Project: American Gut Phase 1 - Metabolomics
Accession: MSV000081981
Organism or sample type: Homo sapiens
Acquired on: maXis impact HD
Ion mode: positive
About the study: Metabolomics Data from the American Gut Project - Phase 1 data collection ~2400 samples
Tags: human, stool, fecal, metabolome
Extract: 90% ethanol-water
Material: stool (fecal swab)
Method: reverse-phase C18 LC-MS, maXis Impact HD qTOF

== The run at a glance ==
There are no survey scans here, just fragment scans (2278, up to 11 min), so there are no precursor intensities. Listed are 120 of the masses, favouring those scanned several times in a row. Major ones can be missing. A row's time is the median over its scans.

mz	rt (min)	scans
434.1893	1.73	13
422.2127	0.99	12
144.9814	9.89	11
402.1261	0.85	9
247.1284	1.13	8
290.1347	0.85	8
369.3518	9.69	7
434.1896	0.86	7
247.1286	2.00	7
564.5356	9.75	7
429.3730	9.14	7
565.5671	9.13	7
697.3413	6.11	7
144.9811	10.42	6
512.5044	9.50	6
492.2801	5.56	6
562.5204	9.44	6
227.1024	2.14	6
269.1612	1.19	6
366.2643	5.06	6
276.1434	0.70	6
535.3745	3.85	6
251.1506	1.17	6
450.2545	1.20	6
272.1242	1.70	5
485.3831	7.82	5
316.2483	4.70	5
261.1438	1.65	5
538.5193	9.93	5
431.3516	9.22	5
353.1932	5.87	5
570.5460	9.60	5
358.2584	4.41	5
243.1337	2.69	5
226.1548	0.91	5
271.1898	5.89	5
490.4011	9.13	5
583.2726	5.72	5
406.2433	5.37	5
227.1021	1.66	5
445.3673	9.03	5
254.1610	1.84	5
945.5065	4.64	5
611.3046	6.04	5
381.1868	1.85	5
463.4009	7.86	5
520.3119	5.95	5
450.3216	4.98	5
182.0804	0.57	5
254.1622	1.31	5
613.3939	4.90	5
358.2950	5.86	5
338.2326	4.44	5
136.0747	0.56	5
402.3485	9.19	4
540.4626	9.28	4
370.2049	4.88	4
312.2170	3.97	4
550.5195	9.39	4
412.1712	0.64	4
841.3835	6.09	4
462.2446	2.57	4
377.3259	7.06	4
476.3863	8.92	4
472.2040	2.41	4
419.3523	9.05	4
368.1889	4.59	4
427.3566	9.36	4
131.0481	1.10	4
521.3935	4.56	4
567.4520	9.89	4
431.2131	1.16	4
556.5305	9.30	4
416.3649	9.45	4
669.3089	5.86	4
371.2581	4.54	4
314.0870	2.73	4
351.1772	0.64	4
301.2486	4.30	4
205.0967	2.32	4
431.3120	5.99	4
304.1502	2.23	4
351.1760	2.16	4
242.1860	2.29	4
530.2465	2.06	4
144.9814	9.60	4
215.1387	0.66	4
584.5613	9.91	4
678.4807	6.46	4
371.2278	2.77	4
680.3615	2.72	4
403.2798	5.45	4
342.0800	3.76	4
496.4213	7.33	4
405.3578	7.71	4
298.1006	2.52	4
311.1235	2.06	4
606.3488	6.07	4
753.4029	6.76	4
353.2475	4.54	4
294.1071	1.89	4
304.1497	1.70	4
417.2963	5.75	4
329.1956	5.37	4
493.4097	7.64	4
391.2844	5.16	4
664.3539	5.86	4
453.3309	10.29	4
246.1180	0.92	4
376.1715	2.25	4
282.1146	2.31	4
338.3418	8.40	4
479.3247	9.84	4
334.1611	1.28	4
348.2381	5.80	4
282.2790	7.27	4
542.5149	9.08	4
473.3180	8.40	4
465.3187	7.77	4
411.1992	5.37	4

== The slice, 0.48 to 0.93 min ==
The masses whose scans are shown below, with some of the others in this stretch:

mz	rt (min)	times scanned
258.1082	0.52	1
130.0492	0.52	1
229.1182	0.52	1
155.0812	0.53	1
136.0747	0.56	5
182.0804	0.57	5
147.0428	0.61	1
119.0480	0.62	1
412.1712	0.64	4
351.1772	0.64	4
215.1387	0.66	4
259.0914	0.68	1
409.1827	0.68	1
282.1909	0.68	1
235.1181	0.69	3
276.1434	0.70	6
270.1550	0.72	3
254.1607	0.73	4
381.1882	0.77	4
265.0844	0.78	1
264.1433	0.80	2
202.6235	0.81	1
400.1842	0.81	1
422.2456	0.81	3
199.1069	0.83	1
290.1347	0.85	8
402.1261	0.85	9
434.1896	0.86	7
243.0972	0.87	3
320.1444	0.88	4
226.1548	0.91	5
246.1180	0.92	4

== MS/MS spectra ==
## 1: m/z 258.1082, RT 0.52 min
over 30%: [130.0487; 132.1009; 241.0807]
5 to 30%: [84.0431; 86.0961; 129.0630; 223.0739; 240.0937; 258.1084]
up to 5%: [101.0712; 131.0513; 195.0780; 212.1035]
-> C10H16N3O5+; most likely C10H15N3O5 as [M+H]+. No structure assigned. Confidence 0.81. Likely class: Carboxylic acids and derivatives.
Peak assignments: m/z 84.0431 C4H6NO+ | m/z 86.0961 C5H12N+ | m/z 130.0487 C5H8NO3+ | m/z 132.1009 C6H14NO2+ | m/z 241.0807 C10H13N2O5+ | m/z 258.1084 C10H16N3O5+ precursor
Candidates, with the chance of each: 10% gamma-Glutamylglutamine, NC(=O)CCC(NC(=O)CCC(N)C(=O)O)C(=O)O as [M+H-H2O]+ | 3% C=C(NC(C)=O)C(=O)NC(CCC(N)=O)C(=O)O as [M+H]+ (in silico) | 3% Gln-Glu, NC(=O)CCC(N)C(=O)NC(CCC(=O)O)C(=O)O as [M+H-H2O]+ | 84% none of these

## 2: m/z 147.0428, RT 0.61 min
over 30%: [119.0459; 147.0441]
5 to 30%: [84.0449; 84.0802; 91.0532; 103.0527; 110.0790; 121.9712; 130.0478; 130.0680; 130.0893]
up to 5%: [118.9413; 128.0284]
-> Small ions: 91.0532 C7H7+, 84.0802 C5H10N+. No confident formula. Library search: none.

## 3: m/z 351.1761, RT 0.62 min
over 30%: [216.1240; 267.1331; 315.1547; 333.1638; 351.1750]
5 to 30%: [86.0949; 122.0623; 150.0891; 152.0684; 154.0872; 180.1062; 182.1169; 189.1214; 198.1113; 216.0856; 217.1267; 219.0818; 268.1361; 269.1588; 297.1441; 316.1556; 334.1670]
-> Tentative composition C14H27N2O8+. Confidence 0.57.
Peak assignments: m/z 182.1169 C10H16NO2+ | m/z 189.1214 C8H17N2O3+ | m/z 198.1113 C10H16NO3+ | m/z 216.0856 C9H14NO5+ | m/z 216.1240 C13H16N2O+• | m/z 267.1331 C13H19N2O4+ | m/z 269.1588 C11H25O7+ | m/z 297.1441 C14H21N2O5+ | m/z 315.1547 C14H23N2O6+ | m/z 333.1638 C14H25N2O7+ | m/z 351.1750 C14H27N2O8+ precursor

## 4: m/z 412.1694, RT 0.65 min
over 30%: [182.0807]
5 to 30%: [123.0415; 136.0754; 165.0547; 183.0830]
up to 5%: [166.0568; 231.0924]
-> C18H26N3O8+; most likely C18H25N3O8 as [M+H]+. No structure assigned. Confidence 0.95.
Peak assignments: m/z 136.0754 C8H10NO+ | m/z 165.0547 C9H9O3+ | m/z 182.0807 C9H12NO3+
Candidates for C18H25N3O8 [M+H]+, with the chance of each: 10% Glu-Thr-Tyr, CC(O)C(NC(=O)C(N)CCC(=O)O)C(=O)NC(Cc1ccc(O)cc1)C(=O)O | 90% none of these

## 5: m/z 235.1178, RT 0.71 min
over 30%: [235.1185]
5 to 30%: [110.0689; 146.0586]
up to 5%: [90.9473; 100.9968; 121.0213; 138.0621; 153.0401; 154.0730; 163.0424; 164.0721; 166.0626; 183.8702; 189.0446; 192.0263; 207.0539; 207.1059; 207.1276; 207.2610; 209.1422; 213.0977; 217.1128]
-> Tentative composition C11H15N4O2+. This scan alone may not settle the call.

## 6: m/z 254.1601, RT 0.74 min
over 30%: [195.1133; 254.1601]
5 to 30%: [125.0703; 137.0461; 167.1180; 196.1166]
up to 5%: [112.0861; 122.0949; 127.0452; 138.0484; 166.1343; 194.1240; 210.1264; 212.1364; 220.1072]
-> Ion formula C11H20N5O2+; adduct and structure open. This scan alone may not settle the call.

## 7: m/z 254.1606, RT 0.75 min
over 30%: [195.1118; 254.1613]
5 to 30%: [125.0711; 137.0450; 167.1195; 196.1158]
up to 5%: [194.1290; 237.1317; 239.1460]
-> Tentatively Verpacamide A, NC(N)=NCCCC1NC(=O)C2CCCN2C1=O or a related isomer (C11H19N5O2, [M+H]+). Confidence 0.64. Likely class: Carboxylic acids and derivatives. This scan alone may not settle the call.
Peak assignments: m/z 125.0711 C6H9N2O+ | m/z 137.0450 C5H5N4O+ | m/z 195.1118 C10H15N2O2+ | m/z 254.1613 C11H20N5O2+ precursor

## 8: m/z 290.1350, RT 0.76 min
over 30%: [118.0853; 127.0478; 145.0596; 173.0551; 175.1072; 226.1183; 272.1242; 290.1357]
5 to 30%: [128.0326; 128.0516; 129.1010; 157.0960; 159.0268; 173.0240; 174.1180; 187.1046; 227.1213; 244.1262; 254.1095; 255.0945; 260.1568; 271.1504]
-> Neutral losses: H2O to 272.1242, CH2O2 + H2O to 226.1183. Small ions: 145.0596 C5H9N2O3+, 118.0853 C5H12NO2+. No confident formula. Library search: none.

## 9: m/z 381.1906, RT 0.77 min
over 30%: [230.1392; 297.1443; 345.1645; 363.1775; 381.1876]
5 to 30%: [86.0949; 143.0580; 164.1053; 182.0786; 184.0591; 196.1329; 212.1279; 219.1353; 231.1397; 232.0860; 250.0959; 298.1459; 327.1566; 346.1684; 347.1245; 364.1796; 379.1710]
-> Neutral losses: H2O to 363.1775, 3 H2O to 327.1566. No confident formula. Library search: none.

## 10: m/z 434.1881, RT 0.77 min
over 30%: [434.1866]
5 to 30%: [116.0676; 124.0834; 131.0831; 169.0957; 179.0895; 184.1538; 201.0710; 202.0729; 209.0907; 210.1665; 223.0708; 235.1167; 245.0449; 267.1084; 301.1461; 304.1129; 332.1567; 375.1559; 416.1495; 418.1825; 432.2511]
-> No confident formula. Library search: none.

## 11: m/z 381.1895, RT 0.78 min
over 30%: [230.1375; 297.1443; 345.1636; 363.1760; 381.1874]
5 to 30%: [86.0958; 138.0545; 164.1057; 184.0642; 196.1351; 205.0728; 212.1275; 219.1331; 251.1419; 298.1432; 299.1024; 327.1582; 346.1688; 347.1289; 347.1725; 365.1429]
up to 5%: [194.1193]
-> Tentative composition C20H29O7+. This scan alone may not settle the call.

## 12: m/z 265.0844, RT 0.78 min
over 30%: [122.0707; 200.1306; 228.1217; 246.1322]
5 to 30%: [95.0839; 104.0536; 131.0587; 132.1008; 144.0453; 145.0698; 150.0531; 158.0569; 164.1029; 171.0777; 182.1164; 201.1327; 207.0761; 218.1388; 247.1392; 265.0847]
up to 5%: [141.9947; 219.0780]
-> Tentative composition C9H17N2O5S+. This scan alone may not settle the call. Much of the strong signal is not assigned to this ion.

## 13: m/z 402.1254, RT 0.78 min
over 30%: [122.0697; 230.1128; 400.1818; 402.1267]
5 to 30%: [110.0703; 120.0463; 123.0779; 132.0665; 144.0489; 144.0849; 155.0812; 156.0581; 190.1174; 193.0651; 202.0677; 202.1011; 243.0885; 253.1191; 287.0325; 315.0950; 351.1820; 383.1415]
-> Small ions: 122.0697 C6H8N3+, 110.0703 C5H8N3+. Possible markers: 110.0703 (histidine immonium). No confident formula. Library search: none.

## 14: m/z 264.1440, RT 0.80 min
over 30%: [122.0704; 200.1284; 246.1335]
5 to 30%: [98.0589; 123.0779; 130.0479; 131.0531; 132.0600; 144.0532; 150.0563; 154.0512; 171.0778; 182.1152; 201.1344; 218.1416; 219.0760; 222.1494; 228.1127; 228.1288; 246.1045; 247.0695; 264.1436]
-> Ion formula C11H22NO6+; adduct and structure open. This scan alone may not settle the call.

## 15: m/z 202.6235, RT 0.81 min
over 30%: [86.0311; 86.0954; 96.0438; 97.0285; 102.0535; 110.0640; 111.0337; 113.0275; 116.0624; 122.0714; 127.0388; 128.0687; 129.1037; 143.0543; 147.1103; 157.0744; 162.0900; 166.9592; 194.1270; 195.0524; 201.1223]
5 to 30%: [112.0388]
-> No confident formula. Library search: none.

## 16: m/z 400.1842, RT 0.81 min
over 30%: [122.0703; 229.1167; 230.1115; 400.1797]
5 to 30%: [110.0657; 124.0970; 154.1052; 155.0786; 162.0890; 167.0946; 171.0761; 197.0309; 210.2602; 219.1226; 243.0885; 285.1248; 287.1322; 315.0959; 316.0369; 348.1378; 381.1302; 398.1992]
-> Small ions: 122.0703 C6H8N3+. No confident formula. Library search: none.

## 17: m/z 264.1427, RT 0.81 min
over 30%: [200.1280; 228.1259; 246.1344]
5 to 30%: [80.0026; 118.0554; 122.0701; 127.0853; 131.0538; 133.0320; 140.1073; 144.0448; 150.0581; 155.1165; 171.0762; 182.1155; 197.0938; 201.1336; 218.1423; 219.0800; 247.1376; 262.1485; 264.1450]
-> Tentative composition C11H22NO6+. This scan alone may not settle the call.

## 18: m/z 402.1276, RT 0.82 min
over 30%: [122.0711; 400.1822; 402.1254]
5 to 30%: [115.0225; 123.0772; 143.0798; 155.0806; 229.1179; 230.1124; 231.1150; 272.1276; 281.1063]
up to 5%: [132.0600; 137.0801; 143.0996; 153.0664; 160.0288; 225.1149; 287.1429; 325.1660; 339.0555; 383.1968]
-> No confident formula. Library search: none.

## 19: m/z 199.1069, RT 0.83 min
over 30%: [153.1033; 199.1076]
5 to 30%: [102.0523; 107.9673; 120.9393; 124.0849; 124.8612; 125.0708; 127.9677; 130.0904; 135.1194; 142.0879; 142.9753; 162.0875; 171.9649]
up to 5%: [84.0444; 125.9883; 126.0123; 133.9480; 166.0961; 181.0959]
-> Tentative composition C9H15N2O3+. Another ion of the same compound would help confirm this.

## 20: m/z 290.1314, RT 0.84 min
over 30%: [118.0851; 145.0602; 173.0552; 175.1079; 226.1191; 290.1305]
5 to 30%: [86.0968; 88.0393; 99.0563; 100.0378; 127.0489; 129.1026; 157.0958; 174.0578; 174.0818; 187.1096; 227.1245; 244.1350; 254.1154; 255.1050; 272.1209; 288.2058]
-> Neutral losses: H2O to 272.1209. Small ions: 127.0489 C5H7N2O2+, 118.0851 C5H12NO2+, 88.0393 C3H6NO2+, 86.0968 C5H12N+. No confident formula. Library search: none.

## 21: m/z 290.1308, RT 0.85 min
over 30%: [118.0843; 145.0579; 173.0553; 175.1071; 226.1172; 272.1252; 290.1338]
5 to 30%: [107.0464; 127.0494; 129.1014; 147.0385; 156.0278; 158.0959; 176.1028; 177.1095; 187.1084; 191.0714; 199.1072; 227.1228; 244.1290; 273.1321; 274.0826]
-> Small ions: 158.0959 C11H12N+. No confident formula. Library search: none.

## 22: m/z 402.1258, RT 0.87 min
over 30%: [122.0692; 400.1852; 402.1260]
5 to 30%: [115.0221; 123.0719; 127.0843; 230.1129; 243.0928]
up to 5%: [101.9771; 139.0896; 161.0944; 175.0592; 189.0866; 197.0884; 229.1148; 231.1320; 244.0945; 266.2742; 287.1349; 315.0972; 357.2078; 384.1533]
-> No confident formula. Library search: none.

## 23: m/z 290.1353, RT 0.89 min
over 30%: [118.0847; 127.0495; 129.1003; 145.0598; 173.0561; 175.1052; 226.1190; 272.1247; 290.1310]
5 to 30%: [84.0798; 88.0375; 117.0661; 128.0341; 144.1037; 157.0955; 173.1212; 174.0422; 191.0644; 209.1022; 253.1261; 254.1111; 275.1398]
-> C11H20N3O6+; most likely C11H19N3O6 as [M+H]+. No structure assigned.

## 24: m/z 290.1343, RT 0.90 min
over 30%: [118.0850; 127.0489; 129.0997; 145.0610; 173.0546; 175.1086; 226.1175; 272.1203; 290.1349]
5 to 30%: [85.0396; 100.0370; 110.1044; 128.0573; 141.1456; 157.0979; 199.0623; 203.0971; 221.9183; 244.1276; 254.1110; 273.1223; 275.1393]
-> C11H20N3O6+; most likely C11H19N3O6 as [M+H]+. No structure assigned. Confidence 0.96.
Peak assignments: m/z 85.0396 C3H5N2O+ | m/z 118.0850 C5H12NO2+ | m/z 127.0489 C5H7N2O2+ | m/z 145.0610 C5H9N2O3+ | m/z 173.0546 C6H9N2O4+ | m/z 175.1086 C10H13N3+• | m/z 226.1175 C10H16N3O3+ | m/z 244.1276 C10H18N3O4+ | m/z 254.1110 C11H16N3O4+ | m/z 290.1349 C11H20N3O6+ precursor
Candidates for C11H19N3O6 [M+H]+, with the chance of each: 49% Asp-Gly-Val, CC(C)C(NC(=O)CNC(=O)C(N)CC(=O)O)C(=O)O | 51% none of these

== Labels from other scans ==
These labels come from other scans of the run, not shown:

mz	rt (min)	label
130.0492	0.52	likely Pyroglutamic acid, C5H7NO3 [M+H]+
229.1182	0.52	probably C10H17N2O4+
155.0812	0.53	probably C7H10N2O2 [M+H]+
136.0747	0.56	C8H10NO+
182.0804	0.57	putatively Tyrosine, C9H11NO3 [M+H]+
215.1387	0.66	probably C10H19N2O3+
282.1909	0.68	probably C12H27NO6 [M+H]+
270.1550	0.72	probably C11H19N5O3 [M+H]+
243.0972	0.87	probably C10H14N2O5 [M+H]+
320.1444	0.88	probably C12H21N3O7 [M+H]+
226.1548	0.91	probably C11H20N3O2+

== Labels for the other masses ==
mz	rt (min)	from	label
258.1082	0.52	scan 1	probably C10H15N3O5 [M+H]+
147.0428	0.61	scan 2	no label
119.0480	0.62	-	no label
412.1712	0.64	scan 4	probably C18H25N3O8 [M+H]+
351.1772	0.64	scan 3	tentatively C14H27N2O8+
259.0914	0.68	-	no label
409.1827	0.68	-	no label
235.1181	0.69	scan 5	tentatively C11H15N4O2+
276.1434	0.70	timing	probably [M+Na]+ of the molecule that gives 254.1607 (tentatively Verpacamide A or an isomer)
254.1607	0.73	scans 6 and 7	tentatively Verpacamide A or an isomer, C11H19N5O2 [M+H]+
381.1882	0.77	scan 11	tentatively C20H29O7+
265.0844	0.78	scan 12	tentatively C9H17N2O5S+ (the spectrum may be mixed)
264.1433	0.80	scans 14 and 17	probably C11H22NO6+
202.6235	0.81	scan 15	no label
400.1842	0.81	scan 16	no label
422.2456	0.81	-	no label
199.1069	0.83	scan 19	tentatively C9H15N2O3+
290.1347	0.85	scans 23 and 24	probably C11H19N3O6 [M+H]+
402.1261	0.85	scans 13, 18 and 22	no label
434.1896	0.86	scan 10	no label
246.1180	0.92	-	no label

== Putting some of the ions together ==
- At 0.73 min, 2 masses probably come from one molecule, tentatively Verpacamide A or an isomer (C11H19N5O2): 254.1607 [M+H]+ and 276.1434 [M+Na]+.